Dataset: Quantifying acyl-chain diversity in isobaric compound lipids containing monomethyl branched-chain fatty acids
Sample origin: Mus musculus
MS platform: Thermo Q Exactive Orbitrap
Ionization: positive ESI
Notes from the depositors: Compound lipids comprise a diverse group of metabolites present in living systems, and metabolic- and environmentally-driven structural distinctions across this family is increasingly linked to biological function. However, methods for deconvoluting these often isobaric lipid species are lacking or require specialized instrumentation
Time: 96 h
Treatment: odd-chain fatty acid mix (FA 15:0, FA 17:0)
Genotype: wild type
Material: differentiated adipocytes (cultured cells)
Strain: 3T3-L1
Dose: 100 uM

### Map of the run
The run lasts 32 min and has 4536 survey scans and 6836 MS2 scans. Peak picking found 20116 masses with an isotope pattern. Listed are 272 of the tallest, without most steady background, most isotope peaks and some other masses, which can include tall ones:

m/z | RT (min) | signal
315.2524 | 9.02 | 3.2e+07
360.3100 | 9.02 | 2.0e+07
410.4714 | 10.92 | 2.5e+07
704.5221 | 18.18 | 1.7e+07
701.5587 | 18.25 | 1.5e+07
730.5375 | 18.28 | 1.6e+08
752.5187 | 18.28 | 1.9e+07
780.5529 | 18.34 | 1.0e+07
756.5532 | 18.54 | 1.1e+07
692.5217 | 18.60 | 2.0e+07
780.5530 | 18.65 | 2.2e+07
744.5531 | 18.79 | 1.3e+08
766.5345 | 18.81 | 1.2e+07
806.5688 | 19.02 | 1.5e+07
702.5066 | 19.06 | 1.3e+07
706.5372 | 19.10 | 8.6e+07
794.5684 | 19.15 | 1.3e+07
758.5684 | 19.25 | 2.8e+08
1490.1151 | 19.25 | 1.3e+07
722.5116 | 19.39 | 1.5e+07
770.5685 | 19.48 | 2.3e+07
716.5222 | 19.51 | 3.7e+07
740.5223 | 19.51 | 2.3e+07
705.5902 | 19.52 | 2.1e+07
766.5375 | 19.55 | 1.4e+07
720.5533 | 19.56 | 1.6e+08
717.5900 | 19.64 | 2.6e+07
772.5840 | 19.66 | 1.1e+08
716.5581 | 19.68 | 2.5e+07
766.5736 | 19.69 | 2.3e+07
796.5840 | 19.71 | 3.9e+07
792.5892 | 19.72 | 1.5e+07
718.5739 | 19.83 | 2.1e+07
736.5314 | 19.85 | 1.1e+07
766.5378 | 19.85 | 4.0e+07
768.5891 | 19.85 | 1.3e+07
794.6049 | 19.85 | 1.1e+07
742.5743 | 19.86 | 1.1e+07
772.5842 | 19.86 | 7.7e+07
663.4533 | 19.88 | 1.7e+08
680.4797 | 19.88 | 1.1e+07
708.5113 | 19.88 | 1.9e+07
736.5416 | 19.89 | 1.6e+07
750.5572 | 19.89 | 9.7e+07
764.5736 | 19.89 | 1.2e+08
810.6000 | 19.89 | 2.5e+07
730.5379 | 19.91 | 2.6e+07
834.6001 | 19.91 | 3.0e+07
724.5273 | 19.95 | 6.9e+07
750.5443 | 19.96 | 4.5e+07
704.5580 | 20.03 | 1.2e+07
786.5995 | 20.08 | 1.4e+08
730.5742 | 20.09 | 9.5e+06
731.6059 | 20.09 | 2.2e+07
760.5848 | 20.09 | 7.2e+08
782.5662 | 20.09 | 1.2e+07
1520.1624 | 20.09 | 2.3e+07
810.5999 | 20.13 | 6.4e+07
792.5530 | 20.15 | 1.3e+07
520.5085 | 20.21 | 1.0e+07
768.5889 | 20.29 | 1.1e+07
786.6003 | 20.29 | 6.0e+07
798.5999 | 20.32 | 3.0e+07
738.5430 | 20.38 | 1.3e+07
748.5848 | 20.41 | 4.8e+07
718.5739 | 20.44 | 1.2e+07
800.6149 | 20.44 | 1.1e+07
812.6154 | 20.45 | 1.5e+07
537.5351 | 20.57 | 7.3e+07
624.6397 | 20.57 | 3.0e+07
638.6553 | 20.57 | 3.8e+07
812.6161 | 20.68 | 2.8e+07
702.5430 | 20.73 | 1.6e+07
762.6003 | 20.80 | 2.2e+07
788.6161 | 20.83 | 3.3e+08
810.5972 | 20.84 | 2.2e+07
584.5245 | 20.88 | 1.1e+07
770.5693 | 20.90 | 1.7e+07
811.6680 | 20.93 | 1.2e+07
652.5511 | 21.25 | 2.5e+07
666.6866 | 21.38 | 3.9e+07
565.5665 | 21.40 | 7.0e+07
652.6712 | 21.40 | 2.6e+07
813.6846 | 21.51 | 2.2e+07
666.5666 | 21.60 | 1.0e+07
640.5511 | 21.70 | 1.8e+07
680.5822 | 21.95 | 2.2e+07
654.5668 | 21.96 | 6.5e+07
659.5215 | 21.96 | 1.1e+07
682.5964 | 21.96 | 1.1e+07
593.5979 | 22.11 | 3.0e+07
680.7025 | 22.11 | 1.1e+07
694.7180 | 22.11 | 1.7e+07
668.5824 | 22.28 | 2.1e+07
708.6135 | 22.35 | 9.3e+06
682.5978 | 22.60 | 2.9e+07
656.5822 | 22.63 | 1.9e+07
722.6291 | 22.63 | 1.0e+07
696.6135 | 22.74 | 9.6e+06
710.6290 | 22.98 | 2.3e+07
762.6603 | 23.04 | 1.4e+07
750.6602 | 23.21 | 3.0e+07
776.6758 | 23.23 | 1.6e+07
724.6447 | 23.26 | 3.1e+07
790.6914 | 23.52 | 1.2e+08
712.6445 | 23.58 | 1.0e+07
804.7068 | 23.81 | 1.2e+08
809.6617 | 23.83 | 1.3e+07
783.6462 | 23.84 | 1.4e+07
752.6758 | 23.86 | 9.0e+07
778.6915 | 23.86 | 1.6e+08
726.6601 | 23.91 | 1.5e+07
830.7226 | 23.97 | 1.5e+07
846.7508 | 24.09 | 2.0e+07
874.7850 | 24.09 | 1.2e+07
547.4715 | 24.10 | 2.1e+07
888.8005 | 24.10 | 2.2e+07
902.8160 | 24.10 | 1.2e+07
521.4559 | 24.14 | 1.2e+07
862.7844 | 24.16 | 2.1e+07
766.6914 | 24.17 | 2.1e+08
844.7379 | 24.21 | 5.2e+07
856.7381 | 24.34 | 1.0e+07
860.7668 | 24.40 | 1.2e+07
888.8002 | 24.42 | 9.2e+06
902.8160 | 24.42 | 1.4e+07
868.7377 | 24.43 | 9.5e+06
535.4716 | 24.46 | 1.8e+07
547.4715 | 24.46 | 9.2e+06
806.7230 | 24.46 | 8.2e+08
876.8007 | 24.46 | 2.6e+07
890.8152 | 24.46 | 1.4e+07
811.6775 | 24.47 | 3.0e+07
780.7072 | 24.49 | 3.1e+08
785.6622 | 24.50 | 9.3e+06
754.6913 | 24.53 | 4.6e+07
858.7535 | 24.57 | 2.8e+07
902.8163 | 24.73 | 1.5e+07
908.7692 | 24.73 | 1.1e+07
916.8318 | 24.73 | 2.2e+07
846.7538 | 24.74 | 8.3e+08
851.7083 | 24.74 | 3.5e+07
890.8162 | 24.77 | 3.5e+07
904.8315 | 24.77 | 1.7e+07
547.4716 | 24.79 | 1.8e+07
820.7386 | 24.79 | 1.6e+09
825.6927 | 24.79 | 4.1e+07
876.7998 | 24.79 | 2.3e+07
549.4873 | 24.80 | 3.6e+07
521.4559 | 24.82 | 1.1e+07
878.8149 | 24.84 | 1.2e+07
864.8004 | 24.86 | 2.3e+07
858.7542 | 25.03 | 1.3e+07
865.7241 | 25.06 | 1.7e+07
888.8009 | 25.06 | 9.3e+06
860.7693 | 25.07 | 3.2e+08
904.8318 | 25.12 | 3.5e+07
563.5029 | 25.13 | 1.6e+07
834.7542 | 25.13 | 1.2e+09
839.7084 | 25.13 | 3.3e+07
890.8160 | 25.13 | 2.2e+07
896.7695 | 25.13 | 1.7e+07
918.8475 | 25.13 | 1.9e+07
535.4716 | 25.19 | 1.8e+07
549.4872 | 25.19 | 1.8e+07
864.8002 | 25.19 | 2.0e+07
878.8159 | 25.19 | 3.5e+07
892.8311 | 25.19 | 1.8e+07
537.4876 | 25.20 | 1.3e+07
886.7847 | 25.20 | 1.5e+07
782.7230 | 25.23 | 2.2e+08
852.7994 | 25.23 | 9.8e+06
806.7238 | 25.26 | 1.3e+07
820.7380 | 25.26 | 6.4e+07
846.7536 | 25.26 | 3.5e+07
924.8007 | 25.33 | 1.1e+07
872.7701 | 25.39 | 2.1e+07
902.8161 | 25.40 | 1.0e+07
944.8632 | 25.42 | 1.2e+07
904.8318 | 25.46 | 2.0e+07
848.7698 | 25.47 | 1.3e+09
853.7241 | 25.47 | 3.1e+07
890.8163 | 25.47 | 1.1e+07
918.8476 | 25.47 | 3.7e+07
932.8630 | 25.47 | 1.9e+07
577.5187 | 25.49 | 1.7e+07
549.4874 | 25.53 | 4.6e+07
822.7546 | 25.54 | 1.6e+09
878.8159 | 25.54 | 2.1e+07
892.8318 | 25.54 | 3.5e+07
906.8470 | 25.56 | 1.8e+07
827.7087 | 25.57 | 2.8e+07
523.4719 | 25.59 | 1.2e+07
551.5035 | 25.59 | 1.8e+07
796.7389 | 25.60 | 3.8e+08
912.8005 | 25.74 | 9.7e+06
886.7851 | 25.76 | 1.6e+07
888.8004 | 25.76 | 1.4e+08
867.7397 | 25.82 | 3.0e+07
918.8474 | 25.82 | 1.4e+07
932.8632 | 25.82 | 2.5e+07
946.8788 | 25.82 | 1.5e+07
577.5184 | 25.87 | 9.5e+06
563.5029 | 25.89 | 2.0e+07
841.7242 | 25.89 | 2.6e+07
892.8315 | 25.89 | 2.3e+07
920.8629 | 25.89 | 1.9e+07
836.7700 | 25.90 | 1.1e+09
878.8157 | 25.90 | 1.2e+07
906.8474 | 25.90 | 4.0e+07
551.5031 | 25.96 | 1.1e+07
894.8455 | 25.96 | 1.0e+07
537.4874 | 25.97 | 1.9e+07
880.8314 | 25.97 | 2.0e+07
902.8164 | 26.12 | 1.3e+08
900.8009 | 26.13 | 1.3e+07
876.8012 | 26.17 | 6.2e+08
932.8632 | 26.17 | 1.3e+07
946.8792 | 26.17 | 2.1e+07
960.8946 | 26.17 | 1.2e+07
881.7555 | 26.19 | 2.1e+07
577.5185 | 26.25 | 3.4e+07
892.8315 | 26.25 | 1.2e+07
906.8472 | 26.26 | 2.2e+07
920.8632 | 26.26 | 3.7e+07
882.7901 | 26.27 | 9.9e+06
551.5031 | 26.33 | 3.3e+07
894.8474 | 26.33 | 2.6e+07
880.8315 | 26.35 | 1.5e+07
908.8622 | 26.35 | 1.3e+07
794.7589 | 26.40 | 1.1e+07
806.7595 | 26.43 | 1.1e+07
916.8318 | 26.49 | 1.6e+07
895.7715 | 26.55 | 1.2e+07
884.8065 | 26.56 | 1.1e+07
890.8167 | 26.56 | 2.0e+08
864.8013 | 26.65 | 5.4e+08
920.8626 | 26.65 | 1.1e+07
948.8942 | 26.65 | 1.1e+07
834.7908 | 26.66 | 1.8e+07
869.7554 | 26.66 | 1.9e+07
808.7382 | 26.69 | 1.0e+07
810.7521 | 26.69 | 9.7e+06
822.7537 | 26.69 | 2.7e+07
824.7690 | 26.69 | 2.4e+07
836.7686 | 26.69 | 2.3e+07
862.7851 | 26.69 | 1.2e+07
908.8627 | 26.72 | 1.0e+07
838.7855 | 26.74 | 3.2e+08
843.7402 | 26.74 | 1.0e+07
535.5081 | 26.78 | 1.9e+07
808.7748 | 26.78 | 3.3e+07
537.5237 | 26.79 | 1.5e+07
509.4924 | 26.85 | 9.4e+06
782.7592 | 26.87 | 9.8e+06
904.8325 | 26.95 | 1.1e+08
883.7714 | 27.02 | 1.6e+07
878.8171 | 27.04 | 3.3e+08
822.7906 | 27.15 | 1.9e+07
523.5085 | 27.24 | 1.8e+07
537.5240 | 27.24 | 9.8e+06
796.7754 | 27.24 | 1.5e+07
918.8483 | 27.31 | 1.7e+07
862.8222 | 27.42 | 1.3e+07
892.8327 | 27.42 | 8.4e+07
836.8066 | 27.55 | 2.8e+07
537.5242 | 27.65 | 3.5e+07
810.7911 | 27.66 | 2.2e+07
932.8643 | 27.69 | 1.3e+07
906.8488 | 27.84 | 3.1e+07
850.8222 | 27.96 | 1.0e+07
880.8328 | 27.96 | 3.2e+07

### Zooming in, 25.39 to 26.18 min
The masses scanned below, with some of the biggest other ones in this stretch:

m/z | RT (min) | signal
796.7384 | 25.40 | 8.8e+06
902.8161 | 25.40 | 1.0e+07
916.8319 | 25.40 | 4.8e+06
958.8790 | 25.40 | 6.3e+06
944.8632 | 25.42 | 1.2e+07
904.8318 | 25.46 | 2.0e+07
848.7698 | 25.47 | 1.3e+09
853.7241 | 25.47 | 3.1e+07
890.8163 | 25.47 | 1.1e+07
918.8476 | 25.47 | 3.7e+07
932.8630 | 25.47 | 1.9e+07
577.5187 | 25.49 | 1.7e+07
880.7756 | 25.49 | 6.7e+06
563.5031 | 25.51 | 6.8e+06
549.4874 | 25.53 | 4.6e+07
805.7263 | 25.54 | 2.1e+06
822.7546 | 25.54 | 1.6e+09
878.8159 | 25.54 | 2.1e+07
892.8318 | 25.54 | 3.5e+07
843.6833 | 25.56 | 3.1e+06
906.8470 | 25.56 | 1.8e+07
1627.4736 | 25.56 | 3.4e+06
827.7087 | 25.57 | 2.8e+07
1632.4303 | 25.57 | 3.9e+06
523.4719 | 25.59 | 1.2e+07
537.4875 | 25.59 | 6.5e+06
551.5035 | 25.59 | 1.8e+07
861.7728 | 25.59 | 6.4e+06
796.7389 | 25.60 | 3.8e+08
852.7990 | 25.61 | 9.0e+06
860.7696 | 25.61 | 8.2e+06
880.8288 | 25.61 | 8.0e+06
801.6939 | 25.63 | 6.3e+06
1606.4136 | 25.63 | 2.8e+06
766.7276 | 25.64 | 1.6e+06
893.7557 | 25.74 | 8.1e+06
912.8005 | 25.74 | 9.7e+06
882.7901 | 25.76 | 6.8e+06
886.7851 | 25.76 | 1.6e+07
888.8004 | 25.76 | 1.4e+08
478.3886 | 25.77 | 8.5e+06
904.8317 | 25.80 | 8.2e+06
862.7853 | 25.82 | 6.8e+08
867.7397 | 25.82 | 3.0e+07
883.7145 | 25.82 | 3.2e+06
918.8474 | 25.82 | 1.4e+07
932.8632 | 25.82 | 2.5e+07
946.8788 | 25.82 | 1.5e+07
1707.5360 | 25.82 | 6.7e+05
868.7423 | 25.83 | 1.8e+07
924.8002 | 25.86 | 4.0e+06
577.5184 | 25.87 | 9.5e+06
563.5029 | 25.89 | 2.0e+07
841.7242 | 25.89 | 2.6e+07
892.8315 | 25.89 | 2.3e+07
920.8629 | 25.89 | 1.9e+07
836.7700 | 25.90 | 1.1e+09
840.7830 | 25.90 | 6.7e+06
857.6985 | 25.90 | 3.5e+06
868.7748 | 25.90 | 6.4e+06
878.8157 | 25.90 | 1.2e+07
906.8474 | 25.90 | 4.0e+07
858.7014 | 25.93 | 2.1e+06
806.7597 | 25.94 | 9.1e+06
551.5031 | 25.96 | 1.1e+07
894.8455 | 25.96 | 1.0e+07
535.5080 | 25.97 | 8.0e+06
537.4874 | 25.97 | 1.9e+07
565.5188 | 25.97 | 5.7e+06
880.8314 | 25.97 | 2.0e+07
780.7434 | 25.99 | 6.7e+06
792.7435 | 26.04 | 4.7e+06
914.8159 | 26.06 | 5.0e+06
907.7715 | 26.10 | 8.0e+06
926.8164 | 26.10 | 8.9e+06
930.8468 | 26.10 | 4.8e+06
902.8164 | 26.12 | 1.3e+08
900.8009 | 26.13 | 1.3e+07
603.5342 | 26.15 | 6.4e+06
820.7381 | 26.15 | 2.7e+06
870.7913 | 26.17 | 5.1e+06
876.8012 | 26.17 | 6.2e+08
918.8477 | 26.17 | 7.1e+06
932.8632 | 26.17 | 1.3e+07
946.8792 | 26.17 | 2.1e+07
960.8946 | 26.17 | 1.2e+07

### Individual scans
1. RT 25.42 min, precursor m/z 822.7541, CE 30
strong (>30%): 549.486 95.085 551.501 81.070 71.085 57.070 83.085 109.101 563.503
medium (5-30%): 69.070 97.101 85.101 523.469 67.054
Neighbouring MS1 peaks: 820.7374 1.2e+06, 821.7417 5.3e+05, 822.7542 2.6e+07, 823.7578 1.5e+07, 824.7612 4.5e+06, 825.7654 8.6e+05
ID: [M+NH4]+ of TG 48:1, C51H96O6 (rule-based lipid annotation). Sum composition; the individual chains are not resolved.
Assigned peaks: m/z 57.070 C4H9+; m/z 67.054 C5H7+; m/z 69.070 C5H9+; m/z 71.085 C5H11+; m/z 81.070 C6H9+; m/z 83.085 C6H11+; m/z 85.101 C6H13+; m/z 95.085 C7H11+; m/z 97.101 C7H13+; m/z 109.101 C8H13+; m/z 523.469 C33H63O4+; m/z 549.486 C35H65O4+; m/z 551.501 C35H67O4+; m/z 563.503 C36H67O4+

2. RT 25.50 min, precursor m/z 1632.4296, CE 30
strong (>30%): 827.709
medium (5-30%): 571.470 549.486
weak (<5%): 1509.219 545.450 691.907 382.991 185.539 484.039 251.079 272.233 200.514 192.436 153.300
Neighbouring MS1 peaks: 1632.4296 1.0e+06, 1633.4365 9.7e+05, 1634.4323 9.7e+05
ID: Comes out with scan 1, and the two masses fit one molecule, C51H96O6, as [M+NH4]+ there and [2M+Na]+ here. That would make the ion C102H192NaO12+.

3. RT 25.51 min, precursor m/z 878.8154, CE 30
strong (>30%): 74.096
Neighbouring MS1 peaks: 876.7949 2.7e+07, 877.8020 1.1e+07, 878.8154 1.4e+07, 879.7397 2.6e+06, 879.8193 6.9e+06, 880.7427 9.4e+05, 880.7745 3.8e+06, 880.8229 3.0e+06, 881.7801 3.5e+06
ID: Best ion formula, uncertain: C55H108NO6+. (p = 0.84)

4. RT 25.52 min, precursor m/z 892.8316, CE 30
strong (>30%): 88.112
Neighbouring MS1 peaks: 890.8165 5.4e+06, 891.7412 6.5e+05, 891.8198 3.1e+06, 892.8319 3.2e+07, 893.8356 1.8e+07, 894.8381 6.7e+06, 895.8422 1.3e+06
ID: Best ion formula, uncertain: C56H110NO6+. A better scan would help confirm this. (p = 0.82)

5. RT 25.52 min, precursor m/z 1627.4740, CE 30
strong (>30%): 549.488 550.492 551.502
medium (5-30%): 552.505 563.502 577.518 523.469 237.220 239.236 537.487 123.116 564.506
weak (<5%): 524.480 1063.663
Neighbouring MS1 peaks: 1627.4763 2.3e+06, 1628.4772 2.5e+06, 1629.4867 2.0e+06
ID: Appears at about the same time as scan 1, and together they fit one molecule, C51H96O6, as [M+NH4]+ there and [2M+NH4]+ here. That would make the ion C102H196NO12+.

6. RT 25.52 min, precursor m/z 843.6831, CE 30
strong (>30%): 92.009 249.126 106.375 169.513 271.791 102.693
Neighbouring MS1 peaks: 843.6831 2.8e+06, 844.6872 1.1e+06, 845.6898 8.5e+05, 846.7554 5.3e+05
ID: Appears at about the same time as scan 1, and together they fit one molecule, C51H96O6, as [M+NH4]+ there and [M+K]+ here. So this ion is probably C51H96KO6+.

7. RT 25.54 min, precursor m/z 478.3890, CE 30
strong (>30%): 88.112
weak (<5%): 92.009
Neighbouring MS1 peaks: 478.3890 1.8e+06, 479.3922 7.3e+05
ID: Best ion formula, uncertain: C29H52NO4+. (p = 0.83). Likely class: Steroids and steroid derivatives.
Assigned peaks: m/z 88.112 C5H14N+

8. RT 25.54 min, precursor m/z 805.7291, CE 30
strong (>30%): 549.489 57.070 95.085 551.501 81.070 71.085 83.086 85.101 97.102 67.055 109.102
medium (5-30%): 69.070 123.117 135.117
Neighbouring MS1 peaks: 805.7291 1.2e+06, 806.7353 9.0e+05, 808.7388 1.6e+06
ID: Appears at about the same time as scan 1, and together they fit one molecule, C51H96O6, as [M+NH4]+ there and [M+H]+ here. So this ion is probably C51H97O6+.
Assigned peaks: m/z 57.070 C4H9+; m/z 67.055 C5H7+; m/z 69.070 C5H9+; m/z 71.085 C5H11+; m/z 81.070 C6H9+; m/z 83.086 C6H11+; m/z 85.101 C6H13+; m/z 95.085 C7H11+; m/z 97.102 C7H13+; m/z 109.102 C8H13+; m/z 123.117 C9H15+; m/z 135.117 C10H15+; m/z 551.501 C35H67O4+

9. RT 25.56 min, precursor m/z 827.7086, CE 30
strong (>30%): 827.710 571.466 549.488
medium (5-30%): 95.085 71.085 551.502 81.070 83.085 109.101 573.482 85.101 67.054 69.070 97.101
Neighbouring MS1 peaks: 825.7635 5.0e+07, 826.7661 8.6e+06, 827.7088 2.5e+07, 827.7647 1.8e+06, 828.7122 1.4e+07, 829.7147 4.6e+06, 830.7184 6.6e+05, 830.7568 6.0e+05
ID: Elutes with scan 1, and together they fit one molecule, C51H96O6, as [M+NH4]+ there and [M+Na]+ here. The ion is then C51H96NaO6+.
Assigned peaks: m/z 67.054 C5H7+; m/z 69.070 C5H9+; m/z 71.085 C5H11+; m/z 81.070 C6H9+; m/z 83.085 C6H11+; m/z 85.101 C6H13+; m/z 95.085 C7H11+; m/z 97.101 C7H13+; m/z 109.101 C8H13+; m/z 549.488 C35H65O4+; m/z 551.502 C35H67O4+; m/z 573.482 C35H66NaO4+; m/z 827.710 precursor

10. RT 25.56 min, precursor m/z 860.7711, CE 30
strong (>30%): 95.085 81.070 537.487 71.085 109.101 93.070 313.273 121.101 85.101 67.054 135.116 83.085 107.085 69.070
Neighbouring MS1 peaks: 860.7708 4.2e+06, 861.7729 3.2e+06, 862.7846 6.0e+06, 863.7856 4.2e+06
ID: Ion formula C54H102NO6+; adduct and structure open. (p = 0.99). Likely class: Glycerolipids.
Assigned peaks: m/z 67.054 C5H7+; m/z 69.070 C5H9+; m/z 71.085 C5H11+; m/z 81.070 C6H9+; m/z 83.085 C6H11+; m/z 85.101 C6H13+; m/z 93.070 C7H9+; m/z 95.085 C7H11+; m/z 107.085 C8H11+; m/z 109.101 C8H13+; m/z 121.101 C9H13+; m/z 135.116 C10H15+; m/z 313.273 C19H37O3+; m/z 537.487 C34H65O4+

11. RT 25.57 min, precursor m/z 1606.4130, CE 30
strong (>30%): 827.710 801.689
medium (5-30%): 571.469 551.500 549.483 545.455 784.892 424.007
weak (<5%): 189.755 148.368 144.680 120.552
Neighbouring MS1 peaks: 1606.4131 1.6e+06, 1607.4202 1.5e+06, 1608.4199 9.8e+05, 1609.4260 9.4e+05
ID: Best ion formula, uncertain: C102H189O12+. This ion alone may not settle the call. Much of the strong signal is not assigned to this ion.

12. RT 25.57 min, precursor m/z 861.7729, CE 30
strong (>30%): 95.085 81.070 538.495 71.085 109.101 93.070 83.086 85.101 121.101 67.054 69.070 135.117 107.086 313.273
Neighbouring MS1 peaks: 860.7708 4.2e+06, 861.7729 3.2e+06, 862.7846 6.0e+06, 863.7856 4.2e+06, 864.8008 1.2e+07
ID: Best ion formula, uncertain: C54H102NO6+.

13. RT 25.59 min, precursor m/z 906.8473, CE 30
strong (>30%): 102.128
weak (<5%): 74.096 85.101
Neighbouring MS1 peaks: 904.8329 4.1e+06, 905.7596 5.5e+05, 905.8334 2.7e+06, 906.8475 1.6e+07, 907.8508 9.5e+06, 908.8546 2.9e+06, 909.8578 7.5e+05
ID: Best ion formula, uncertain: C57H112NO6+. (p = 0.84) Likely class: Glycerolipids.

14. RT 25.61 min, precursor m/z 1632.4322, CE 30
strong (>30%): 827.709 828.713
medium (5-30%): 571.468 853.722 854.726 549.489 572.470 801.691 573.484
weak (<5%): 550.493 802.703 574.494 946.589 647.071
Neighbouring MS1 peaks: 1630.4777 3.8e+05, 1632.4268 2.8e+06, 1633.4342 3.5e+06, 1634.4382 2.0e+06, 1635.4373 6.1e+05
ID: Elutes with scan 1, and together they fit one molecule, C51H96O6, as [M+NH4]+ there and [2M+Na]+ here. The ion is then C102H192NaO12+.

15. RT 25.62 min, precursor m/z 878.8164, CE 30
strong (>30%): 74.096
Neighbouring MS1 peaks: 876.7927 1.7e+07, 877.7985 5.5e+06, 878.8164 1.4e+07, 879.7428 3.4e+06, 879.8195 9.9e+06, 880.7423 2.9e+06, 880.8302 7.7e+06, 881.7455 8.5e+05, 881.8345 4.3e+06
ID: Best ion formula, uncertain: C55H108NO6+. A better scan would help confirm this. (p = 0.89).
Assigned peaks: m/z 74.096 C4H12N+

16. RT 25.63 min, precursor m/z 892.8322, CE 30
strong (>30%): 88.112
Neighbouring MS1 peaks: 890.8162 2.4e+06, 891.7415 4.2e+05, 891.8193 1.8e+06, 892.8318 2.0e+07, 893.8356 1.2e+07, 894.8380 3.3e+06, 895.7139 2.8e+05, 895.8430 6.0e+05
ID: Best ion formula, uncertain: C56H110NO6+. (p = 0.77)

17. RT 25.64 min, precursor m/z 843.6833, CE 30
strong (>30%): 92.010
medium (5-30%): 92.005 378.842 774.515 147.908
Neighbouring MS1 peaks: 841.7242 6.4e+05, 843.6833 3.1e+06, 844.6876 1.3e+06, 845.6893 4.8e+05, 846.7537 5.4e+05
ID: This mass peaks at the same time as that of scan 1, and the two masses fit one molecule, C51H96O6, as [M+NH4]+ there and [M+K]+ here. That would make the ion C51H96KO6+.

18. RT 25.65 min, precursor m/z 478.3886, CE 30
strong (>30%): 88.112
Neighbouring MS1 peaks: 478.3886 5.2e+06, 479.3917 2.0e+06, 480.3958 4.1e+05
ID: Ion formula C29H52NO4+; adduct and structure open. (p = 0.90). Likely class: Steroids and steroid derivatives. A better scan would help confirm this.
Assigned peaks: m/z 88.112 C5H14N+

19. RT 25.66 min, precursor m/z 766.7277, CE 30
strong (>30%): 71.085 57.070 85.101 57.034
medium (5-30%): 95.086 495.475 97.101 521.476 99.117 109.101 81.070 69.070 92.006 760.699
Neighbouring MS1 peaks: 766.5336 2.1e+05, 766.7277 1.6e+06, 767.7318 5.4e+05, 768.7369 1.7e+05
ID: Best ion formula, uncertain: C48H96NO5+.
Assigned peaks: m/z 57.034 C3H5O+; m/z 57.070 C4H9+; m/z 69.070 C5H9+; m/z 71.085 C5H11+; m/z 81.070 C6H9+; m/z 85.101 C6H13+; m/z 95.086 C7H11+; m/z 97.101 C7H13+; m/z 99.117 C7H15+; m/z 109.101 C8H13+; m/z 495.475 C32H63O3+

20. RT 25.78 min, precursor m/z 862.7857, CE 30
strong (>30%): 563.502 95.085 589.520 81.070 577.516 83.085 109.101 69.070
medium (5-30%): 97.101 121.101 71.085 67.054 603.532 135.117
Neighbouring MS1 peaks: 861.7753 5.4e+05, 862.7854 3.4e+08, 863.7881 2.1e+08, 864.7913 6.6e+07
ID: [M+NH4]+ of TG 51:2, C54H100O6 (rule-based lipid annotation). Only the total of carbons and double bonds is known.
Assigned peaks: m/z 67.054 C5H7+; m/z 69.070 C5H9+; m/z 71.085 C5H11+; m/z 81.070 C6H9+; m/z 83.085 C6H11+; m/z 95.085 C7H11+; m/z 97.101 C7H13+; m/z 109.101 C8H13+; m/z 121.101 C9H13+; m/z 135.117 C10H15+; m/z 563.502 C36H67O4+; m/z 577.516 C37H69O4+; m/z 603.532 C39H71O4+

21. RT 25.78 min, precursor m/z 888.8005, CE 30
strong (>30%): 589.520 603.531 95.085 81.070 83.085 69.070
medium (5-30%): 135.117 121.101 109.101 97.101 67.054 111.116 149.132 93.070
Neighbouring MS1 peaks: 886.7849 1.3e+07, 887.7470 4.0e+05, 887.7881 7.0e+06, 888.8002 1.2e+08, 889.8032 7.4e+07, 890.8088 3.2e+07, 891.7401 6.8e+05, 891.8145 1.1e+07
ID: triacylglycerol; TG 53:3; C56H102O6; [M+NH4]+.
Assigned peaks: m/z 67.054 C5H7+; m/z 69.070 C5H9+; m/z 81.070 C6H9+; m/z 83.085 C6H11+; m/z 93.070 C7H9+; m/z 95.085 C7H11+; m/z 97.101 C7H13+; m/z 109.101 C8H13+; m/z 111.116 C8H15+; m/z 121.101 C9H13+; m/z 135.117 C10H15+; m/z 149.132 C11H17+; m/z 589.520 C38H69O4+; m/z 603.531 C39H71O4+

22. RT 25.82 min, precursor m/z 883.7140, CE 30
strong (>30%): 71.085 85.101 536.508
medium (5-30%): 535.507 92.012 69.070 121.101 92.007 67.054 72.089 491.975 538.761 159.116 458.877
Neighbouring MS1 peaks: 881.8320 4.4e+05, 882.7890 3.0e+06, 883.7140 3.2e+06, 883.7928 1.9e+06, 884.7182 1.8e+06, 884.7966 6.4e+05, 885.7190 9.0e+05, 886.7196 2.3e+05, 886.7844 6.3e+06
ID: Appears at about the same time as scan 20, and the two masses fit one molecule, C54H100O6, as [M+NH4]+ there and [M+K]+ here. So this ion is probably C54H100KO6+.
Assigned peaks: m/z 67.054 C5H7+; m/z 69.070 C5H9+; m/z 71.085 C5H11+; m/z 85.101 C6H13+; m/z 121.101 C9H13+; m/z 159.116 C12H15+; m/z 535.507 C35H67O3+

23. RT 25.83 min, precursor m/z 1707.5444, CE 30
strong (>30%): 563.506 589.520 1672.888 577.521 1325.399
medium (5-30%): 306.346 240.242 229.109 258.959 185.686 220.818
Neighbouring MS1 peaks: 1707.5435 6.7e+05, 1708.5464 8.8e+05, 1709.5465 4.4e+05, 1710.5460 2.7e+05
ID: Elutes with scan 20, and together they fit one molecule, C54H100O6, as [M+NH4]+ there and [2M+NH4]+ here. That would make the ion C108H204NO12+.

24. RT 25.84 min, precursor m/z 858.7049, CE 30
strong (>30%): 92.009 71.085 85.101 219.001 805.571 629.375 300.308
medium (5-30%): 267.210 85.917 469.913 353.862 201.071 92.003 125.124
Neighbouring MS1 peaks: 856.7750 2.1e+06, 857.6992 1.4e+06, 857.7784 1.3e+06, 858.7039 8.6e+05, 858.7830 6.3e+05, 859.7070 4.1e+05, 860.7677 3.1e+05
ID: Small ions: 85.101 C6H13+, 71.085 C5H11+.

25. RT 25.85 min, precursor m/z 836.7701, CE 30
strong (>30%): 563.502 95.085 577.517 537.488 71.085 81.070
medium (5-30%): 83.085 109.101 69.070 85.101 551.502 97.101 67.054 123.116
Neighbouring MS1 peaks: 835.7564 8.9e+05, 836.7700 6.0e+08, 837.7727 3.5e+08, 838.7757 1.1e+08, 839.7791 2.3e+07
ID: Lipid: TG 49:1 (C52H98O6, [M+NH4]+).
Assigned peaks: m/z 67.054 C5H7+; m/z 69.070 C5H9+; m/z 71.085 C5H11+; m/z 81.070 C6H9+; m/z 83.085 C6H11+; m/z 85.101 C6H13+; m/z 95.085 C7H11+; m/z 97.101 C7H13+; m/z 109.101 C8H13+; m/z 123.116 C9H15+; m/z 537.488 C34H65O4+; m/z 551.502 C35H67O4+; m/z 563.502 C36H67O4+; m/z 577.517 C37H69O4+

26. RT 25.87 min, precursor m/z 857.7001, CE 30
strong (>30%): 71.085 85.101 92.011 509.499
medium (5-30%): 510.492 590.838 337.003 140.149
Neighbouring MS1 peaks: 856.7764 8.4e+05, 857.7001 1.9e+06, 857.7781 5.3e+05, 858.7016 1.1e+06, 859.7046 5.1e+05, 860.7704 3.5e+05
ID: Comes out with scan 25, and together they fit one molecule, C52H98O6, as [M+NH4]+ there and [M+K]+ here. That would make the ion C52H98KO6+.
Assigned peaks: m/z 71.085 C5H11+; m/z 85.101 C6H13+

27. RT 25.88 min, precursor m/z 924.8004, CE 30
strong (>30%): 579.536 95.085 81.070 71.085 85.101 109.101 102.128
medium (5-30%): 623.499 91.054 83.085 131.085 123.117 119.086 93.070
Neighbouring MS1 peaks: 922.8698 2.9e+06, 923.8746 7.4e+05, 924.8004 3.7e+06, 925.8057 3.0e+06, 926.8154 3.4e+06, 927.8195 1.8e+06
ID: Ion formula C59H106NO6+; adduct and structure open. (p = 1.00). Likely class: Glycerolipids.
Assigned peaks: m/z 71.085 C5H11+; m/z 81.070 C6H9+; m/z 83.085 C6H11+; m/z 85.101 C6H13+; m/z 91.054 C7H7+; m/z 93.070 C7H9+; m/z 95.085 C7H11+; m/z 109.101 C8H13+; m/z 119.086 C9H11+; m/z 123.117 C9H15+; m/z 131.085 C10H11+; m/z 579.536 C40H69NO+•

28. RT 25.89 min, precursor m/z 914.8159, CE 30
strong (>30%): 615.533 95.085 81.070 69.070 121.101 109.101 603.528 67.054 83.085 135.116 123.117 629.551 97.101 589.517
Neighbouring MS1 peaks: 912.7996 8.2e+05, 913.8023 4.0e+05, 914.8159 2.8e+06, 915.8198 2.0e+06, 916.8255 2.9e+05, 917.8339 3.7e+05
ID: Best ion formula, uncertain: C58H108NO6+.
Assigned peaks: m/z 67.054 C5H7+; m/z 69.070 C5H9+; m/z 81.070 C6H9+; m/z 83.085 C6H11+; m/z 95.085 C7H11+; m/z 97.101 C7H13+; m/z 109.101 C8H13+; m/z 121.101 C9H13+; m/z 123.117 C9H15+; m/z 135.116 C10H15+; m/z 589.517 C38H69O4+; m/z 615.533 C40H71O4+; m/z 629.551 C41H73O4+

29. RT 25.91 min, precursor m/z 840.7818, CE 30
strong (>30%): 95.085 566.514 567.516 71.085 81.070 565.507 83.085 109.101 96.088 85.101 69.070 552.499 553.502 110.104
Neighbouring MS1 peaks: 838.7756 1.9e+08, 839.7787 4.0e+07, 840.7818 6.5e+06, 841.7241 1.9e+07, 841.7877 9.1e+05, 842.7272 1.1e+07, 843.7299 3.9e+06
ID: Small ions: 109.101 C8H13+, 95.085 C7H11+, 85.101 C6H13+, 83.085 C6H11+, 81.070 C6H9+, 71.085 C5H11+, 69.070 C5H9+.

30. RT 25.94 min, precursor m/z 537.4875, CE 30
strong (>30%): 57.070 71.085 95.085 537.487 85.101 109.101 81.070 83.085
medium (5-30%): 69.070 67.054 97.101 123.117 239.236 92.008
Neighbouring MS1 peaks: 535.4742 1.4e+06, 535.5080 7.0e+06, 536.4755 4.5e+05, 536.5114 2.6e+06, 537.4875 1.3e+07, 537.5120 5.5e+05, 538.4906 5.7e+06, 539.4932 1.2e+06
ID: Ion formula C34H65O4+; adduct and structure open. (p = 1.00). Likely class: Glycerolipids.
Assigned peaks: m/z 57.070 C4H9+; m/z 67.054 C5H7+; m/z 69.070 C5H9+; m/z 71.085 C5H11+; m/z 81.070 C6H9+; m/z 83.085 C6H11+; m/z 85.101 C6H13+; m/z 95.085 C7H11+; m/z 97.101 C7H13+; m/z 109.101 C8H13+; m/z 123.117 C9H15+; m/z 239.236 C16H31O+; m/z 537.487 precursor

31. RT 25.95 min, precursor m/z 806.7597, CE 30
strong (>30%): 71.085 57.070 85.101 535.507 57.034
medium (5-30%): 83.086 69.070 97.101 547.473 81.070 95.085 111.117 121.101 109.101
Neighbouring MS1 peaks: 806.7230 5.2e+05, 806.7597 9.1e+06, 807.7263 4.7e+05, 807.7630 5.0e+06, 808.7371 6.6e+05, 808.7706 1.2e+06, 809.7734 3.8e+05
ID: Likely formula C51H96O5 ([M+NH4]+, ion C51H100NO5+). (p = 0.92). Likely class: Glycerolipids.
Assigned peaks: m/z 57.034 C3H5O+; m/z 57.070 C4H9+; m/z 69.070 C5H9+; m/z 71.085 C5H11+; m/z 81.070 C6H9+; m/z 83.086 C6H11+; m/z 85.101 C6H13+; m/z 95.085 C7H11+; m/z 97.101 C7H13+; m/z 109.101 C8H13+; m/z 111.117 C8H15+; m/z 121.101 C9H13+; m/z 535.507 C35H67O3+

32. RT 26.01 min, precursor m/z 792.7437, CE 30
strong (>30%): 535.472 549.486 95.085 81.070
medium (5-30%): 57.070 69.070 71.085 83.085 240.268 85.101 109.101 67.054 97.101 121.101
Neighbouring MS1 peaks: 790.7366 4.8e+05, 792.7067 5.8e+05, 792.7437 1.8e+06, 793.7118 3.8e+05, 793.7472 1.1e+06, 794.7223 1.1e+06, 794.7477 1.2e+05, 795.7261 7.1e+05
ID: Ion formula C50H98NO5+; adduct and structure open. (p = 0.96). Likely class: Glycerolipids.
Assigned peaks: m/z 57.070 C4H9+; m/z 67.054 C5H7+; m/z 69.070 C5H9+; m/z 71.085 C5H11+; m/z 81.070 C6H9+; m/z 83.085 C6H11+; m/z 85.101 C6H13+; m/z 95.085 C7H11+; m/z 97.101 C7H13+; m/z 109.101 C8H13+; m/z 121.101 C9H13+; m/z 240.268 C16H34N+; m/z 535.472 C34H63O4+; m/z 549.486 C35H65O4+

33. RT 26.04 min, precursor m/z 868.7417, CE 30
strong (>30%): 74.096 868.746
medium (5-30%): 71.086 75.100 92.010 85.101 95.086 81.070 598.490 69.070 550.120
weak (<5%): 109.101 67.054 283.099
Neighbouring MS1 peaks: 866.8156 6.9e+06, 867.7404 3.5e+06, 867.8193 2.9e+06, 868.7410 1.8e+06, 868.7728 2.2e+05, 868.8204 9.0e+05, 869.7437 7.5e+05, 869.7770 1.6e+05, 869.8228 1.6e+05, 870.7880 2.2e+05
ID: Small ions: 95.086 C7H11+, 85.101 C6H13+, 81.070 C6H9+, 74.096 C4H12N+, 71.086 C5H11+, 69.070 C5H9+.

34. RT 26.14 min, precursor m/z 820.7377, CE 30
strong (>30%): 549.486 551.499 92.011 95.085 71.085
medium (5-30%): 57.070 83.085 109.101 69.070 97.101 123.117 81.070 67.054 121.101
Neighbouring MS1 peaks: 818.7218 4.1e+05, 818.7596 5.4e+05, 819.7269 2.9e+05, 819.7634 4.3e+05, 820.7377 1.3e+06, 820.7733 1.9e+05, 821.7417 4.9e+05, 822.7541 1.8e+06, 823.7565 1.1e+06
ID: Best ion formula, uncertain: C51H98NO6+.
Assigned peaks: m/z 57.070 C4H9+; m/z 67.054 C5H7+; m/z 69.070 C5H9+; m/z 71.085 C5H11+; m/z 81.070 C6H9+; m/z 83.085 C6H11+; m/z 95.085 C7H11+; m/z 97.101 C7H13+; m/z 109.101 C8H13+; m/z 121.101 C9H13+; m/z 123.117 C9H15+; m/z 549.486 C35H65O4+

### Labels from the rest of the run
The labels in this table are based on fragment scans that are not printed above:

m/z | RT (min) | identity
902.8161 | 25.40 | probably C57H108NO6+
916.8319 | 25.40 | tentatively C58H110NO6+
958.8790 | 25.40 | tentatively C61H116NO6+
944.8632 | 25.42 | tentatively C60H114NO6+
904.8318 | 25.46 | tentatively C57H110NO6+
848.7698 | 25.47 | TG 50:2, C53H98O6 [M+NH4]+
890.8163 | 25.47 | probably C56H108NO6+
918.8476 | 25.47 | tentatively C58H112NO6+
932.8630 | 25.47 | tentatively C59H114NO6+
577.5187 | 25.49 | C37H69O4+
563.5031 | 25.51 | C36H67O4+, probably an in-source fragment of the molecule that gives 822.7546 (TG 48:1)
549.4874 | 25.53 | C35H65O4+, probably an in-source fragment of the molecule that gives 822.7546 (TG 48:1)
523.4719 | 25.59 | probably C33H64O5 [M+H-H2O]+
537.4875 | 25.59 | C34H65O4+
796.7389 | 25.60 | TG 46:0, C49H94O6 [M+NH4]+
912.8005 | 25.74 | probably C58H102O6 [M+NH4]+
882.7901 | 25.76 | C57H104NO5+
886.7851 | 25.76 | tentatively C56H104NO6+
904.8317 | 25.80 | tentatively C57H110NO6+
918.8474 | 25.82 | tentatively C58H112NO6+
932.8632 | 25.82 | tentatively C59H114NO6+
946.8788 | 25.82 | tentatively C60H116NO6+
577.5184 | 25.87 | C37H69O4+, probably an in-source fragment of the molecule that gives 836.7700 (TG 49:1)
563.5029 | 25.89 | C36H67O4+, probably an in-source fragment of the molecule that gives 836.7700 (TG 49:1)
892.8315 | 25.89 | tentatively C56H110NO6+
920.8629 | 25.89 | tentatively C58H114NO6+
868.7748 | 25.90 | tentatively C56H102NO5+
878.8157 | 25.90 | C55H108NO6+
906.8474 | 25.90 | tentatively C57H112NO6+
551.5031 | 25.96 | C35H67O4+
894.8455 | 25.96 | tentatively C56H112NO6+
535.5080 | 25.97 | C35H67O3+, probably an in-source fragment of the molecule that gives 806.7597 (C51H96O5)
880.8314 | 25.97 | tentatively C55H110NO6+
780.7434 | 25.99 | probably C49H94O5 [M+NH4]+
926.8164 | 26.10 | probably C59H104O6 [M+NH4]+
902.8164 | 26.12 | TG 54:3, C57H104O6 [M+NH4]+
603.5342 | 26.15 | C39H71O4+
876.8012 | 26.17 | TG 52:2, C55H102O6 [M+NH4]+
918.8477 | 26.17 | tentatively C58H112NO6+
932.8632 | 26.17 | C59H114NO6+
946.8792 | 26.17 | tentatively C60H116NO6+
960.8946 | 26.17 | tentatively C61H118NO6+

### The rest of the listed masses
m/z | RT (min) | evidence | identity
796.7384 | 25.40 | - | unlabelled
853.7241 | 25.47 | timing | probably [M+Na]+ of the molecule that gives 848.7698 (TG 50:2)
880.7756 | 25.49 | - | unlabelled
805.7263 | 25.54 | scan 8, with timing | probably [M+H]+ of the molecule that gives 822.7546 (TG 48:1)
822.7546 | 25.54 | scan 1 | TG 48:1, C51H96O6 [M+NH4]+
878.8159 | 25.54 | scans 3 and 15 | tentatively C55H108NO6+
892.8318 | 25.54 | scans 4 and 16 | tentatively C56H110NO6+
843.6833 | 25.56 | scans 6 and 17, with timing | probably [M+K]+ of the molecule that gives 822.7546 (TG 48:1)
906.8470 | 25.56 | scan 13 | tentatively C57H112NO6+
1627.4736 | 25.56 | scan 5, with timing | probably [2M+NH4]+ of the molecule that gives 822.7546 (TG 48:1)
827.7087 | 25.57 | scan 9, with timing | probably [M+Na]+ of the molecule that gives 822.7546 (TG 48:1)
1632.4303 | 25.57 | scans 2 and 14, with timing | probably [2M+Na]+ of the molecule that gives 822.7546 (TG 48:1)
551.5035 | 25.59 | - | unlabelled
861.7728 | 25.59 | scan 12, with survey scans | probably an isotope peak of 860.7696
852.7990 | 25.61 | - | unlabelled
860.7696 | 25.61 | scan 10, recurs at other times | C54H102NO6+ (perhaps background, or a peak's tail)
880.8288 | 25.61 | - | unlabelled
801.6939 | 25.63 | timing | probably [M+Na]+ of the molecule that gives 796.7389 (TG 46:0)
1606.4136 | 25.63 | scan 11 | tentatively C102H189O12+ (the spectrum may be mixed)
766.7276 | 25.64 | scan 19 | tentatively C48H96NO5+
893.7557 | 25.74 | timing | probably [M+Na]+ of the molecule that gives 888.8004 (TG 53:3)
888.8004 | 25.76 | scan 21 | TG 53:3, C56H102O6 [M+NH4]+
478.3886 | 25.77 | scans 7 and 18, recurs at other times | tentatively C29H52NO4+ (perhaps background, or a peak's tail)
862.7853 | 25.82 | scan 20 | TG 51:2, C54H100O6 [M+NH4]+
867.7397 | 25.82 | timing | probably [M+Na]+ of the molecule that gives 862.7853 (TG 51:2)
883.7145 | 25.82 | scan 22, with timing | probably [M+K]+ of the molecule that gives 862.7853 (TG 51:2)
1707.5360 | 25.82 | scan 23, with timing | probably [2M+NH4]+ of the molecule that gives 862.7853 (TG 51:2)
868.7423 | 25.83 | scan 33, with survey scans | probably an isotope peak of 867.7397
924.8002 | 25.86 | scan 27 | C59H106NO6+
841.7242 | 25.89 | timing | probably [M+Na]+ of the molecule that gives 836.7700 (TG 49:1)
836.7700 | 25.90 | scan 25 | TG 49:1, C52H98O6 [M+NH4]+
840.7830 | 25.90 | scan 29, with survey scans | probably an isotope peak of 836.7700
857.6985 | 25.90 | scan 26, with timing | probably [M+K]+ of the molecule that gives 836.7700 (TG 49:1)
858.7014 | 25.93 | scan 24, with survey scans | probably an isotope peak of 857.6985
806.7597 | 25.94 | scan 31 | probably C51H96O5 [M+NH4]+
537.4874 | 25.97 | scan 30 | C34H65O4+
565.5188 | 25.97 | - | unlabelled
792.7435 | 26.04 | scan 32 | C50H98NO5+
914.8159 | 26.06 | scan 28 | tentatively C58H108NO6+
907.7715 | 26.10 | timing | probably [M+Na]+ of the molecule that gives 902.8164 (TG 54:3)
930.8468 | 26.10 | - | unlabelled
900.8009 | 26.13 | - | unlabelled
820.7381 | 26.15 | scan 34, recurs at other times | tentatively C51H98NO6+ (perhaps background, or a peak's tail)
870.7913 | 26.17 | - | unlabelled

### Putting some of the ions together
- At 25.47 min, 2 masses probably come from one molecule, TG 50:2 (C53H98O6): 848.7698 [M+NH4]+ and 853.7241 [M+Na]+.
- At 25.54 min, 8 masses probably come from one molecule, TG 48:1 (C51H96O6): 822.7546 [M+NH4]+, 805.7263 [M+H]+, 827.7087 [M+Na]+, 843.6833 [M+K]+, 1632.4303 [2M+Na]+, 1627.4736 [2M+NH4]+, 549.4874 fragment and 563.5031 fragment.
- At 25.60 min, 2 masses probably come from one molecule, TG 46:0 (C49H94O6): 796.7389 [M+NH4]+ and 801.6939 [M+Na]+.
- At 25.76 min, 2 masses probably come from one molecule, TG 53:3 (C56H102O6): 888.8004 [M+NH4]+ and 893.7557 [M+Na]+.
- At 25.82 min, 4 masses probably come from one molecule, TG 51:2 (C54H100O6): 862.7853 [M+NH4]+, 867.7397 [M+Na]+, 883.7145 [M+K]+ and 1707.5360 [2M+NH4]+.
- At 25.90 min, 5 masses probably come from one molecule, TG 49:1 (C52H98O6): 836.7700 [M+NH4]+, 841.7242 [M+Na]+, 857.6985 [M+K]+, 563.5029 fragment and 577.5184 fragment.
- At 25.94 min, 2 masses probably come from one molecule, C51H96O5: 806.7597 [M+NH4]+ and 535.5080 fragment.
- At 26.12 min, 2 masses probably come from one molecule, TG 54:3 (C57H104O6): 902.8164 [M+NH4]+ and 907.7715 [M+Na]+.